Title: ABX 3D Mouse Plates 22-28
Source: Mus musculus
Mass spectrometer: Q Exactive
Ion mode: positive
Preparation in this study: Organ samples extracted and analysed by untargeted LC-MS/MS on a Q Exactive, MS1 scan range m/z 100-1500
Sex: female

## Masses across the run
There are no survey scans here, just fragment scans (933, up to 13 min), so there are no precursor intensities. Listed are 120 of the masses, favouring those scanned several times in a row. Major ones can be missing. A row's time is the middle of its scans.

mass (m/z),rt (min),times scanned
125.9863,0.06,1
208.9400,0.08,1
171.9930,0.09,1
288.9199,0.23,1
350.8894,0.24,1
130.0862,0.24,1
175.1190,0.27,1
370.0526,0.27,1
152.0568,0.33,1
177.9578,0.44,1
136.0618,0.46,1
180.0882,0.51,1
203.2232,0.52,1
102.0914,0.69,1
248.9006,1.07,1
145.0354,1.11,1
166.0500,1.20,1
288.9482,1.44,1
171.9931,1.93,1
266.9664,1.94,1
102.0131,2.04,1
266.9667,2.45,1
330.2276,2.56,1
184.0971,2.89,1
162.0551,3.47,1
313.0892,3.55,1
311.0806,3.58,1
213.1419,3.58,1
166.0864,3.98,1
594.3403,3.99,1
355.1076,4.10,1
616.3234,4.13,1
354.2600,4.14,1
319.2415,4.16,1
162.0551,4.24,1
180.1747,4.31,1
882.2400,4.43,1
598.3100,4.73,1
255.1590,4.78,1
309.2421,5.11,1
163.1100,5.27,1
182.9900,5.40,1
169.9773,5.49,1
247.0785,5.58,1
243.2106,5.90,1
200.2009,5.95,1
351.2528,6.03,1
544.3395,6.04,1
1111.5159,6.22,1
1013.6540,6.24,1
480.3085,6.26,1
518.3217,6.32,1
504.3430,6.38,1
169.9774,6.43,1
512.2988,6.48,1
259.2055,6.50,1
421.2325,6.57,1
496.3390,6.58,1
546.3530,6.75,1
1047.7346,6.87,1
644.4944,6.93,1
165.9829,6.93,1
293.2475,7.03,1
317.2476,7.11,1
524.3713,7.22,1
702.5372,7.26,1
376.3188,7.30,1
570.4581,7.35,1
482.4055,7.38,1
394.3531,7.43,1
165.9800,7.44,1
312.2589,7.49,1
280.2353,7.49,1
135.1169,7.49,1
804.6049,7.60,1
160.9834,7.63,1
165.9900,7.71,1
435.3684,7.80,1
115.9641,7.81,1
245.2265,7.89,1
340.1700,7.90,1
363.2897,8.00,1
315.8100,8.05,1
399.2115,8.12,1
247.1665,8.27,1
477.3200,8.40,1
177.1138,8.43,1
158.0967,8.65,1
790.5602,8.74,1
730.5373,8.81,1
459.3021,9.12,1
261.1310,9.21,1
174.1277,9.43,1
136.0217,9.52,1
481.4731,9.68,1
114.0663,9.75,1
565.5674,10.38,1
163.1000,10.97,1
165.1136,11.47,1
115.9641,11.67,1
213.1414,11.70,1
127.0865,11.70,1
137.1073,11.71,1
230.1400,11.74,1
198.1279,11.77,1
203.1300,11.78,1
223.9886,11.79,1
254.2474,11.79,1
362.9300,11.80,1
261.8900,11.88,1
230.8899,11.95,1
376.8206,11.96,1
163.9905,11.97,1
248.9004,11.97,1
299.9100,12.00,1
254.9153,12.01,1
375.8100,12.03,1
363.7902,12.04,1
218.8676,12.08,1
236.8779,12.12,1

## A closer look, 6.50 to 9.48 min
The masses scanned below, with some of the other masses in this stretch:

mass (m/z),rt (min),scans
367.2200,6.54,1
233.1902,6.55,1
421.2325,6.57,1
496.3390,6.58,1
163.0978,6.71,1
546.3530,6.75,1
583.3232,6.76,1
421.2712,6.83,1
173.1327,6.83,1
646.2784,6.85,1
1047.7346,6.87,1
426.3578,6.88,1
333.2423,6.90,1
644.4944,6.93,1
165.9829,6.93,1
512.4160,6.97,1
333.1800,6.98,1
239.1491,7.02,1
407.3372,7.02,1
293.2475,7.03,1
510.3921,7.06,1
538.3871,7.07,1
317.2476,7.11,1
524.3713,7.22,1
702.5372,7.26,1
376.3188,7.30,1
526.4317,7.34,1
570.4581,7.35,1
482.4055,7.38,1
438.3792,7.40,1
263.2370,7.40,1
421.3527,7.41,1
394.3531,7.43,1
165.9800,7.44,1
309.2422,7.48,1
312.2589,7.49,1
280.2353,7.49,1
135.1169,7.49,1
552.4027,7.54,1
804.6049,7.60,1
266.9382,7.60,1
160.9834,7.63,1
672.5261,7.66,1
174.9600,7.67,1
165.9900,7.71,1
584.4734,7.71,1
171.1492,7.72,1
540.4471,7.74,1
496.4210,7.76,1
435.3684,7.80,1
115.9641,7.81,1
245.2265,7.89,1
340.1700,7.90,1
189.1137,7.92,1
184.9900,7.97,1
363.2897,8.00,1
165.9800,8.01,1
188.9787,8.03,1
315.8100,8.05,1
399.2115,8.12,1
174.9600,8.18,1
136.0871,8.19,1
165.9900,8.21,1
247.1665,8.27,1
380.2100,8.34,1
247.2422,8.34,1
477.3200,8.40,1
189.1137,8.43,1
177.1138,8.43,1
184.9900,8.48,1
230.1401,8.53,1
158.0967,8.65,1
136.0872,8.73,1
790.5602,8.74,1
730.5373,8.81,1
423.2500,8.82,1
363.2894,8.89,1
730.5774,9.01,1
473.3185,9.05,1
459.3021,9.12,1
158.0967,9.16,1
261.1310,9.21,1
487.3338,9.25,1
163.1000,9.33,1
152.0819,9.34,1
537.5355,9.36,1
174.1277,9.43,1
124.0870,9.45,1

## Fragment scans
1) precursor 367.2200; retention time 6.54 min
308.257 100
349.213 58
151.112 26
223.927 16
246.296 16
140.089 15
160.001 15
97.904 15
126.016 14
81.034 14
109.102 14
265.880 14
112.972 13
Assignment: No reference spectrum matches. Formula: undetermined. Fragments with one fitting formula: 151.112 C10H15O+, 81.034 C5H5O+.

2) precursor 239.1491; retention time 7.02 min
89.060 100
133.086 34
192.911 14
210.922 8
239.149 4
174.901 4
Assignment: Ion formula C10H23O6+; adduct and structure open. May be an in-source fragment.
Fragment ions: 89.060 = C4H9O2+ | 133.086 = C6H13O3+ | 239.149 = C10H23O6+ precursor

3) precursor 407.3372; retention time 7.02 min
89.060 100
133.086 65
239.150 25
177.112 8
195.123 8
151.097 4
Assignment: Level 2: Laureth-5 | C22H46O6 | [M+H]+ | CCCCCCCCCCCCOCCOCCOCCOCCOCCO The spectrum does not place double bonds or branches.
Fragment ions: 151.097 = C6H15O4+ | 195.123 = C8H19O5+ | 239.150 = C10H23O6+

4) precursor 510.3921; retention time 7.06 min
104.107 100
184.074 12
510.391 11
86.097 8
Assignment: LPC O-18:0, C26H56NO6P, [M+H]+ (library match). The spectrum gives chain length, not branching or attachment site.
Fragment ions: 86.097 = C5H12N+ | 104.107 = C5H14NO+ | 184.074 = C5H15NO4P+ | 510.391 = C26H57NO6P+ precursor

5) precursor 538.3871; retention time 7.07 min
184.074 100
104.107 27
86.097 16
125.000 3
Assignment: LPC 19:0, C27H56NO7P, [M+H]+; lysophosphatidylcholine by its class-specific fragments.
Fragment ions: 86.097 = C5H12N+ | 104.107 = C5H14NO+ | 184.074 = C5H15NO4P+

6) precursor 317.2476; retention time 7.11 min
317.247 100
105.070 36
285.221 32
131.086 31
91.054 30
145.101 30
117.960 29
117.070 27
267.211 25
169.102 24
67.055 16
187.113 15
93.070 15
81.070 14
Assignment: Ion formula C21H33O2+; adduct and structure open.
Fragment ions: 67.055 = C5H7+ | 81.070 = C6H9+ | 91.054 = C7H7+ | 93.070 = C7H9+ | 105.070 = C8H9+ | 117.070 = C9H9+ | 131.086 = C10H11+ | 145.101 = C11H13+ | 169.102 = C13H13+ | 187.113 = C13H15O+ | 267.211 = C20H27+ | 285.221 = C20H29O+ (CH4O lost) | 317.247 = C21H33O2+ precursor

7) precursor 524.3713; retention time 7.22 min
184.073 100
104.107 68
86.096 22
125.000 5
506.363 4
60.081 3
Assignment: lysophosphatidylcholine; LPC 18:0; C26H54NO7P; [M+H]+.
Fragment ions: 86.096 = C5H12N+ | 104.107 = C5H14NO+ | 125.000 = C2H6O4P+ | 184.073 = C5H15NO4P+

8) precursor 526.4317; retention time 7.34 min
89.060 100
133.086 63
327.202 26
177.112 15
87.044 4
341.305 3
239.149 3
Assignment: Likely formula C27H56O8 ([M+NH4]+, ion C27H60NO8+). Class: Organooxygen compounds.
Structure candidates for C27H56O8 [M+NH4]+, most likely first: 19% CCCCCCCCCCCCCOCCOCCOCCOCCOCCOCCOCCO | 10% CCCCCCCCCCCC(C)OCCOCCOCCOCCOCCOCCOCCO (in silico) | 71% none of these
Fragment ions: 327.202 = C14H31O8+

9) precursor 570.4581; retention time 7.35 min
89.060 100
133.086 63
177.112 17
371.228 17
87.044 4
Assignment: Likely formula C29H60O9 ([M+NH4]+, ion C29H64NO9+).
Structure candidates for C29H60O9 [M+NH4]+, most likely first: 26% CCCCCCCCCCCC(C)OCCOCCOCCOCCOCCOCCOCCOCCO | 14% CCCCCCCCCCCCCOCCOCCOCCOCCOCCOCCOCCOCCO | 4% CCCCCCCCCCC(CC)OCCOCCOCCOCCOCCOCCOCCOCCO (in silico) | 3% CCCCCCC(CCCCCC)OCCOCCOCCOCCOCCOCCOCCOCCO (in silico) | 53% none of these
Fragment ions: 89.060 = C4H9O2+ | 133.086 = C6H13O3+ | 177.112 = C8H17O4+ | 371.228 = C16H35O9+

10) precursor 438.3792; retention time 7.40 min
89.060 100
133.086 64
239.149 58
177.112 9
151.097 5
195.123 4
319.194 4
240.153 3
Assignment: Likely formula C23H48O6 ([M+NH4]+, ion C23H52NO6+).
Structure candidates for C23H48O6 [M+NH4]+, most likely first: 14% 2-[2-[2-[2-(2-tridecoxyethoxy)ethoxy]ethoxy]ethoxy]ethanol, CCCCCCCCCCCCCOCCOCCOCCOCCOCCO | 9% CCCCCCCCCCCC(C)OCCOCCOCCOCCOCCO (in silico) | 3% CCCCCCCC(CCCCC)OCCOCCOCCOCCOCCO | 74% none of these
Fragment ions: 151.097 = C6H15O4+ | 195.123 = C8H19O5+ | 239.149 = C10H23O6+

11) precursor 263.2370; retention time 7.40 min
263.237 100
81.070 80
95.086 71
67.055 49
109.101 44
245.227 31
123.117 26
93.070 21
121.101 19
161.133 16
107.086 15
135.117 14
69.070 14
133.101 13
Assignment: Ion formula C18H31O+; adduct and structure open. Class: Fatty Acyls.
Fragment ions: 67.055 = C5H7+ | 69.070 = C5H9+ | 81.070 = C6H9+ | 93.070 = C7H9+ | 95.086 = C7H11+ | 107.086 = C8H11+ | 109.101 = C8H13+ | 121.101 = C9H13+ | 123.117 = C9H15+ | 133.101 = C10H13+ | 135.117 = C10H15+ | 161.133 = C12H17+ | 245.227 = C18H29+ (H2O lost) | 263.237 = C18H31O+ precursor

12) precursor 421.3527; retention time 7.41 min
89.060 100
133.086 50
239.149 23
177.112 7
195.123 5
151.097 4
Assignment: Comes out with scan 10, and together they fit one molecule, C23H48O6, as [M+NH4]+ there and [M+H]+ here. So this ion is probably C23H49O6+.
Structure candidates for C23H48O6 [M+H]+, most likely first: 16% 2-[2-[2-[2-(2-tridecoxyethoxy)ethoxy]ethoxy]ethoxy]ethanol, CCCCCCCCCCCCCOCCOCCOCCOCCOCCO | 8% CCCCCCCCCCCC(C)OCCOCCOCCOCCOCCO (in silico) | 76% none of these
Fragment ions: 151.097 = C6H15O4+ | 195.123 = C8H19O5+ | 239.149 = C10H23O6+

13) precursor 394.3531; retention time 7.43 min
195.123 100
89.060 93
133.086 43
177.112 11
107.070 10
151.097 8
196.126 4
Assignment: Likely formula C21H44O5 ([M+NH4]+, ion C21H48NO5+).
Structure candidates for C21H44O5 [M+NH4]+, most likely first: 13% 2-[2-[2-(2-tridecoxyethoxy)ethoxy]ethoxy]ethanol, CCCCCCCCCCCCCOCCOCCOCCOCCO | 6% 2-[2-[2-(2-tridecan-7-yloxyethoxy)ethoxy]ethoxy]ethanol, CCCCCCC(CCCCCC)OCCOCCOCCOCCO | 4% CCCCCCCCCCCC(C)OCCOCCOCCOCCO (in silico) | 77% none of these
Fragment ions: 107.070 = C4H11O3+ | 151.097 = C6H15O4+ | 195.123 = C8H19O5+

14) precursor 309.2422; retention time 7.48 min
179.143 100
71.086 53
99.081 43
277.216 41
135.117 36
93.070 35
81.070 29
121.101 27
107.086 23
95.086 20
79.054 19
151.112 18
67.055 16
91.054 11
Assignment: Ion formula C19H33O3+; adduct and structure open.
Fragment ions: 67.055 = C5H7+ | 71.086 = C5H11+ | 79.054 = C6H7+ | 81.070 = C6H9+ | 91.054 = C7H7+ | 93.070 = C7H9+ | 95.086 = C7H11+ | 99.081 = C6H11O+ | 107.086 = C8H11+ | 121.101 = C9H13+ | 135.117 = C10H15+ | 151.112 = C10H15O+ | 179.143 = C12H19O+ | 277.216 = C18H29O2+ (CH4O lost)

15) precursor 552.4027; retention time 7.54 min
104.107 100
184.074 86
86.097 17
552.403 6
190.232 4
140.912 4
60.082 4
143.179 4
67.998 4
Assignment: lysophosphatidylcholine; LPC 20:0; C28H58NO7P; [M+H]+. The spectrum gives chain length, not branching or attachment site.
Fragment ions: 86.097 = C5H12N+ | 104.107 = C5H14NO+ | 184.074 = C5H15NO4P+ | 552.403 = C28H59NO7P+ precursor

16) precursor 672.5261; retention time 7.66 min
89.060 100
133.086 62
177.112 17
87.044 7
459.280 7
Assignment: Likely formula C34H70O11 ([M+NH4]+, ion C34H74NO11+).
Structure candidates for C34H70O11 [M+NH4]+, most likely first: 28% CCCCCCCCCCCCCCOCCOCCOCCOCCOCCOCCOCCOCCOCCOCCO | 5% CCCCCCCCCCCCC(C)OCCOCCOCCOCCOCCOCCOCCOCCOCCOCCO (in silico) | 67% none of these
Fragment ions: 87.044 = C4H7O2+ | 89.060 = C4H9O2+ | 133.086 = C6H13O3+ | 177.112 = C8H17O4+ | 459.280 = C20H43O11+

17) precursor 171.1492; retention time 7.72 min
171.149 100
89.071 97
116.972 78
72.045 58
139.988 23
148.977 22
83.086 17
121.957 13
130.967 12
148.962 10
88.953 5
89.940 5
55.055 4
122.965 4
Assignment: Likely formula C9H18N2O ([M+H]+, ion C9H19N2O+).
Structure candidates for C9H18N2O [M+H]+, most likely first: 34% 3-Cyclohexyl-1,1-dimethylurea, CN(C)C(=O)NC1CCCCC1 | 4% 1-Cyclohexyl-3-ethylurea, CCNC(=O)NC1CCCCC1 | 62% none of these
Fragment ions: 55.055 = C4H7+ | 72.045 = C3H6NO+ (C6H13N lost) | 83.086 = C6H11+ (C3H8N2O lost) | 89.071 = C3H9N2O+ (C6H10 lost) | 171.149 = C9H19N2O+ precursor

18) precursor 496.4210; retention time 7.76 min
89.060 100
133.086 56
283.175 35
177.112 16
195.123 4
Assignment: Likely formula C26H54O7 ([M+NH4]+, ion C26H58NO7+).
Fragment ions: 283.175 = C12H27O7+

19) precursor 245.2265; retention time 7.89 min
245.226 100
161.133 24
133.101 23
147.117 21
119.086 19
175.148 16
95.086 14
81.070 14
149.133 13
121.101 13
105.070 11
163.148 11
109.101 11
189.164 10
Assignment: Ion formula C18H29+; adduct and structure open.
Fragment ions: 81.070 = C6H9+ | 95.086 = C7H11+ | 105.070 = C8H9+ | 109.101 = C8H13+ | 119.086 = C9H11+ | 121.101 = C9H13+ | 133.101 = C10H13+ | 147.117 = C11H15+ (C7H14 lost) | 149.133 = C11H17+ (C7H12 lost) | 161.133 = C12H17+ (C6H12 lost) | 163.148 = C12H19+ (C6H10 lost) | 175.148 = C13H19+ (C5H10 lost) | 189.164 = C14H21+ (C4H8 lost) | 245.226 = C18H29+ precursor

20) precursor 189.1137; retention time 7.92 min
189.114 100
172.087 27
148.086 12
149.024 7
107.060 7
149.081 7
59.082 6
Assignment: Ion formula C10H13N4+; adduct and structure open.
Fragment ions: 107.060 = C6H7N2+ (C4H6N2 lost) | 148.086 = C8H10N3+ (C2H3N lost) | 172.087 = C10H10N3+ (NH3 lost) | 189.114 = C10H13N4+ precursor

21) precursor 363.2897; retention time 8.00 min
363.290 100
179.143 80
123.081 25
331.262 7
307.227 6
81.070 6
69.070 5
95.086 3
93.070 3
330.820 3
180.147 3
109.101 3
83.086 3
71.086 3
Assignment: Likely formula C23H38O3 ([M+H]+, ion C23H39O3+).
Structure candidates for C23H38O3 [M+H]+, most likely first: 56% methyl 11-(3,4-dimethyl-5-pentylfuran-2-yl)undec-10-enoate, CCCCCc1oc(C=CCCCCCCCCC(=O)OC)c(C)c1C | 44% none of these
Fragment ions: 69.070 = C5H9+ | 81.070 = C6H9+ | 93.070 = C7H9+ | 95.086 = C7H11+ | 123.081 = C8H11O+ | 179.143 = C12H19O+ | 307.227 = C19H31O3+ (C4H8 lost) | 363.290 = C23H39O3+ precursor

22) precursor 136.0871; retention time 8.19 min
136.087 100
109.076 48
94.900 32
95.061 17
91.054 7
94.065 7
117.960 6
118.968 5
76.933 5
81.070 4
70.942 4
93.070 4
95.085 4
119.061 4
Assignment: Ion formula C7H10N3+; adduct and structure open.
Fragment ions: 81.070 = C6H9+ (CHN3 lost) | 94.065 = C6H8N+ (CH2N2 lost) | 95.061 = C5H7N2+ (C2H3N lost) | 109.076 = C6H9N2+ (HCN lost) | 119.061 = C7H7N2+ (NH3 lost) | 136.087 = C7H10N3+ precursor

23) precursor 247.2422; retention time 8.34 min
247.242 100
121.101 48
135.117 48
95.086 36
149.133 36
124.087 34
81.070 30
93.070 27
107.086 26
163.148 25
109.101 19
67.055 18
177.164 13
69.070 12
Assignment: Ion formula C18H31+; adduct and structure open.
Fragment ions: 67.055 = C5H7+ | 69.070 = C5H9+ | 81.070 = C6H9+ | 93.070 = C7H9+ | 95.086 = C7H11+ | 107.086 = C8H11+ | 109.101 = C8H13+ | 121.101 = C9H13+ | 135.117 = C10H15+ | 149.133 = C11H17+ (C7H14 lost) | 163.148 = C12H19+ (C6H12 lost) | 177.164 = C13H21+ (C5H10 lost) | 247.242 = C18H31+ precursor

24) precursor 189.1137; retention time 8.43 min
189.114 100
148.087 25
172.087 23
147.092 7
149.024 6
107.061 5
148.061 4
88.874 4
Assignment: Ion formula C10H13N4+; adduct and structure open.
Fragment ions: 107.061 = C6H7N2+ (C4H6N2 lost) | 147.092 = C9H11N2+ (CH2N2 lost) | 148.087 = C8H10N3+ (C2H3N lost) | 172.087 = C10H10N3+ (NH3 lost) | 189.114 = C10H13N4+ precursor

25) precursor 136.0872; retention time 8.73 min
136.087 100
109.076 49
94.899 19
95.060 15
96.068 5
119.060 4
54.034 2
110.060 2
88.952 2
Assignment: Ion formula C7H10N3+; adduct and structure open.
Fragment ions: 54.034 = C3H4N+ (C4H6N2 lost) | 95.060 = C5H7N2+ (C2H3N lost) | 109.076 = C6H9N2+ (HCN lost) | 119.060 = C7H7N2+ (NH3 lost) | 136.087 = C7H10N3+ precursor

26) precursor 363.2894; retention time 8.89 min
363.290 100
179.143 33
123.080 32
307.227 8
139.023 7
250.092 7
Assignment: Ion formula C23H39O3+; adduct and structure open.
Fragment ions: 123.080 = C8H11O+ | 179.143 = C12H19O+ | 307.227 = C19H31O3+ (C4H8 lost) | 363.290 = C23H39O3+ precursor

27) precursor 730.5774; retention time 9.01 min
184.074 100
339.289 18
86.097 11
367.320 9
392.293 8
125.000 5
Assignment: Ion formula C41H81NO7P+; adduct and structure open.
Fragment ions: 86.097 = C5H12N+ | 125.000 = C2H6O4P+ | 184.074 = C5H15NO4P+ | 339.289 = C21H39O3+ | 367.320 = C23H43O3+ | 392.293 = C20H43NO4P+

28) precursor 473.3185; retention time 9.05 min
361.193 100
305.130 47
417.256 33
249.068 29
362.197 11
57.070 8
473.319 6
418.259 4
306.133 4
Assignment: Likely formula C29H45O3P ([M+H]+, ion C29H46O3P+). Class: Benzene and substituted derivatives.
Structure candidates for C29H45O3P [M+H]+, most likely first: 25% CC(C)(C)c1ccc(OP(C)(=O)Oc2ccc(C(C)(C)C)cc2C(C)(C)C)c(C(C)(C)C)c1 | 14% bis(2,4-ditert-butylphenyl) methyl phosphite, COP(Oc1ccc(C(C)(C)C)cc1C(C)(C)C)Oc1ccc(C(C)(C)C)cc1C(C)(C)C | 11% Cc1cc(C(C)(C)C)c(OP(O)Oc2ccc(C(C)(C)C)cc2C(C)(C)C)c(C(C)(C)C)c1 | 50% none of these
Fragment ions: 57.070 = C4H9+ | 249.068 = C13H14O3P+ | 305.130 = C17H22O3P+ | 361.193 = C21H30O3P+ | 417.256 = C25H38O3P+ (C4H8 lost) | 473.319 = C29H46O3P+ precursor

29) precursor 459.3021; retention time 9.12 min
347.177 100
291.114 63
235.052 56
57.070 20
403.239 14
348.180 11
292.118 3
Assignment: Likely formula C28H43O3P ([M+H]+, ion C28H44O3P+).
Structure candidates for C28H43O3P [M+H]+, most likely first: 49% bis(2,4-ditert-butylphenyl) hydrogen phosphite, CC(C)(C)c1ccc(OP(O)Oc2ccc(C(C)(C)C)cc2C(C)(C)C)c(C(C)(C)C)c1 | 3% bis(3,5-ditert-butylphenyl) hydrogen phosphite, CC(C)(C)c1cc(OP(O)Oc2cc(C(C)(C)C)cc(C(C)(C)C)c2)cc(C(C)(C)C)c1 | 3% bis(3,4-ditert-butylphenyl) hydrogen phosphite, CC(C)(C)c1ccc(OP(O)Oc2ccc(C(C)(C)C)c(C(C)(C)C)c2)cc1C(C)(C)C | 45% none of these
Fragment ions: 57.070 = C4H9+ | 235.052 = C12H12O3P+ | 291.114 = C16H20O3P+ | 347.177 = C20H28O3P+ | 403.239 = C24H36O3P+ (C4H8 lost)

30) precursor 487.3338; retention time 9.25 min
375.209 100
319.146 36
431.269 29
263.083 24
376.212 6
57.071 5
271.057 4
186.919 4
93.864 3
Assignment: Likely formula C30H47O3P ([M+H]+, ion C30H48O3P+).
Structure candidates for C30H47O3P [M+H]+, most likely first: 8% CCP(=O)(Oc1ccc(C(C)(C)C)cc1C(C)(C)C)Oc1ccc(C(C)(C)C)cc1C(C)(C)C (in silico) | 6% bis(2,4-ditert-butyl-6-methylphenyl) hydrogen phosphite, Cc1cc(C(C)(C)C)cc(C(C)(C)C)c1OP(O)Oc1c(C)cc(C(C)(C)C)cc1C(C)(C)C | 4% bis(2,4-ditert-butylphenyl) ethyl phosphite, CCOP(Oc1ccc(C(C)(C)C)cc1C(C)(C)C)Oc1ccc(C(C)(C)C)cc1C(C)(C)C | 4% bis(2,6-ditert-butyl-4-methylphenyl) hydrogen phosphite, Cc1cc(C(C)(C)C)c(OP(O)Oc2c(C(C)(C)C)cc(C)cc2C(C)(C)C)c(C(C)(C)C)c1 | 78% none of these
Fragment ions: 57.071 = C4H9+ | 263.083 = C14H16O3P+ | 319.146 = C18H24O3P+ | 375.209 = C22H32O3P+

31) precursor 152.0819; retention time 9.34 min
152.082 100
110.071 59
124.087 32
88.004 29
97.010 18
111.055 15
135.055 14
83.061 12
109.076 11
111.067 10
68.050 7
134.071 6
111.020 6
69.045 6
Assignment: Ion formula C7H10N3O+; adduct and structure open.
Fragment ions: 68.050 = C4H6N+ (C3H4N2O lost) | 69.045 = C3H5N2+ (C4H5NO lost) | 83.061 = C4H7N2+ (C3H3NO lost) | 109.076 = C6H9N2+ (HNCO lost) | 110.071 = C5H8N3+ (C2H2O lost) | 111.055 = C5H7N2O+ (C2H3N lost) | 124.087 = C6H10N3+ (CO lost) | 134.071 = C7H8N3+ (H2O lost) | 135.055 = C7H7N2O+ (NH3 lost) | 152.082 = C7H10N3O+ precursor

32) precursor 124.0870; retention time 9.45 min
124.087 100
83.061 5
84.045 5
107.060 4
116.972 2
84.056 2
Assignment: Ion formula C6H10N3+; adduct and structure open. Class: Diazines.
Fragment ions: 83.061 = C4H7N2+ (C2H3N lost) | 84.056 = C3H6N3+ (C3H4 lost) | 107.060 = C6H7N2+ (NH3 lost) | 124.087 = C6H10N3+ precursor

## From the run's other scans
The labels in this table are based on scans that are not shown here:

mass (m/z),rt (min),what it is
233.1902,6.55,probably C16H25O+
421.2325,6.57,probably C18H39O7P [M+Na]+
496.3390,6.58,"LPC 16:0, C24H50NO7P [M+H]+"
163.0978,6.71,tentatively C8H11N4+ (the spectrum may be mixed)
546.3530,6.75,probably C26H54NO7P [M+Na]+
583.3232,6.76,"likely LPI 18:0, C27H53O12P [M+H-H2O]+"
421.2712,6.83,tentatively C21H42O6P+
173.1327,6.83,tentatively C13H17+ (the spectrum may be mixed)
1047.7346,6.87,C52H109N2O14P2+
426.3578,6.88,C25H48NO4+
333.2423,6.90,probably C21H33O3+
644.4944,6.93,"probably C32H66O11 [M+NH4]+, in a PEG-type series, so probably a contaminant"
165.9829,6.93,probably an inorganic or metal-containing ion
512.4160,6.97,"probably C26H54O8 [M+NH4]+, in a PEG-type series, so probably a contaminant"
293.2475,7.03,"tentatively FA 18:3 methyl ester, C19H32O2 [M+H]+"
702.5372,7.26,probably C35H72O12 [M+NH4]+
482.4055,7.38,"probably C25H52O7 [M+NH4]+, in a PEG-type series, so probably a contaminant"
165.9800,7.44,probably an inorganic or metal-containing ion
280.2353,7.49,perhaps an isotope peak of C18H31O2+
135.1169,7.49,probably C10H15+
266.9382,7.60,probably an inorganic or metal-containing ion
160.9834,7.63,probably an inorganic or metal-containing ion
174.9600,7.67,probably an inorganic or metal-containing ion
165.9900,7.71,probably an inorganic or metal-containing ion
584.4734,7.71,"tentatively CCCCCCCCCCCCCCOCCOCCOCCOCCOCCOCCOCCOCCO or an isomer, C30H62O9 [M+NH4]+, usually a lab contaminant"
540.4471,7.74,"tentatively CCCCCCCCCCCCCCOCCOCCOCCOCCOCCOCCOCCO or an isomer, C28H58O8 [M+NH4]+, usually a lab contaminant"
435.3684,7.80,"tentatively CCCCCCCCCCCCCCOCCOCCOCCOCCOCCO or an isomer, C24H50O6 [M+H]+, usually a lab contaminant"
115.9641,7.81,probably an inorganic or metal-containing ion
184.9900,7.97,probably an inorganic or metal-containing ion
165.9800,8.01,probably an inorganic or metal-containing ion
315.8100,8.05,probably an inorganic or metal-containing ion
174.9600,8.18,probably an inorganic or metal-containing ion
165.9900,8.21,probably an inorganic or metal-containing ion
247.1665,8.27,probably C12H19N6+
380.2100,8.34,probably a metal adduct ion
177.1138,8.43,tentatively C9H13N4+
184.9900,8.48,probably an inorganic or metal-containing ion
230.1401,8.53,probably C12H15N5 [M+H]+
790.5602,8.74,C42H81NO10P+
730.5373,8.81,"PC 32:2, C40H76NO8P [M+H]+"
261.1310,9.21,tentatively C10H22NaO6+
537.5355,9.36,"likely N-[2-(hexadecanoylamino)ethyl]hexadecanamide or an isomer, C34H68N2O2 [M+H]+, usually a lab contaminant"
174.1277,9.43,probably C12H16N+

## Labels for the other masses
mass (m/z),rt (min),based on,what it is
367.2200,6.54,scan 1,unknown
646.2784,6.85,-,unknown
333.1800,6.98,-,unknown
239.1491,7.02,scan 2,C10H23O6+
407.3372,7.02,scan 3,"putatively Laureth-5 or an isomer, C22H46O6 [M+H]+, usually a lab contaminant"
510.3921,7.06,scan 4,"putatively LPC O-18:0, C26H56NO6P [M+H]+"
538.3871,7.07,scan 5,"LPC 19:0, C27H56NO7P [M+H]+"
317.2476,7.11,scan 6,C21H33O2+
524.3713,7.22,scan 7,"LPC 18:0, C26H54NO7P [M+H]+"
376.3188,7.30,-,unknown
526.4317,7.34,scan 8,"probably C27H56O8 [M+NH4]+, in a PEG-type series, so probably a contaminant"
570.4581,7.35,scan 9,"probably C29H60O9 [M+NH4]+, in a PEG-type series, so probably a contaminant"
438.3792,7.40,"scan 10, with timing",probably [M+NH4]+ of the molecule that gives 421.3527 (C23H48O6)
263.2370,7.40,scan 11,C18H31O+
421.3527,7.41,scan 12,probably C23H48O6 [M+H]+
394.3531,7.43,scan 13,"probably C21H44O5 [M+NH4]+, in a PEG-type series, so probably a contaminant"
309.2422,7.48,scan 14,C19H33O3+
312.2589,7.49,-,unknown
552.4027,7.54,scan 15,"LPC 20:0, C28H58NO7P [M+H]+"
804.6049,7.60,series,"likely a PEG-type polymer or detergent, one of a series 44.026 Da apart in neutral mass"
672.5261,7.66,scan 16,"probably C34H70O11 [M+NH4]+, in a PEG-type series, so probably a contaminant"
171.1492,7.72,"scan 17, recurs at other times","probably C9H18N2O [M+H]+ (perhaps background, or a peak's tail)"
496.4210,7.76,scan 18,"probably C26H54O7 [M+NH4]+, in a PEG-type series, so probably a contaminant"
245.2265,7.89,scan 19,C18H29+
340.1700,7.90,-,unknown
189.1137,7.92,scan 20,C10H13N4+
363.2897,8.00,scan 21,probably C23H38O3 [M+H]+
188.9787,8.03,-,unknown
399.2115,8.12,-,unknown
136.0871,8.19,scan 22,C7H10N3+
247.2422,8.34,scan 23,C18H31+
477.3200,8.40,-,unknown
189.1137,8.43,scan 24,C10H13N4+
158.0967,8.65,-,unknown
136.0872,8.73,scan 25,C7H10N3+
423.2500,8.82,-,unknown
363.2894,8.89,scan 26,C23H39O3+
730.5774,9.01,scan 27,C41H81NO7P+
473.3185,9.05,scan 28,probably C29H45O3P [M+H]+
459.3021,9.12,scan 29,probably C28H43O3P [M+H]+
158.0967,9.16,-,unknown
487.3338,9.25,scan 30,probably C30H47O3P [M+H]+
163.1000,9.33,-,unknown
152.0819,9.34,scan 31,C7H10N3O+
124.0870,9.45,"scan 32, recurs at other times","C6H10N3+ (perhaps background, or a peak's tail)"

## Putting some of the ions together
- At 7.41 min, 2 masses probably come from one molecule, C23H48O6: 421.3527 [M+H]+ and 438.3792 [M+NH4]+.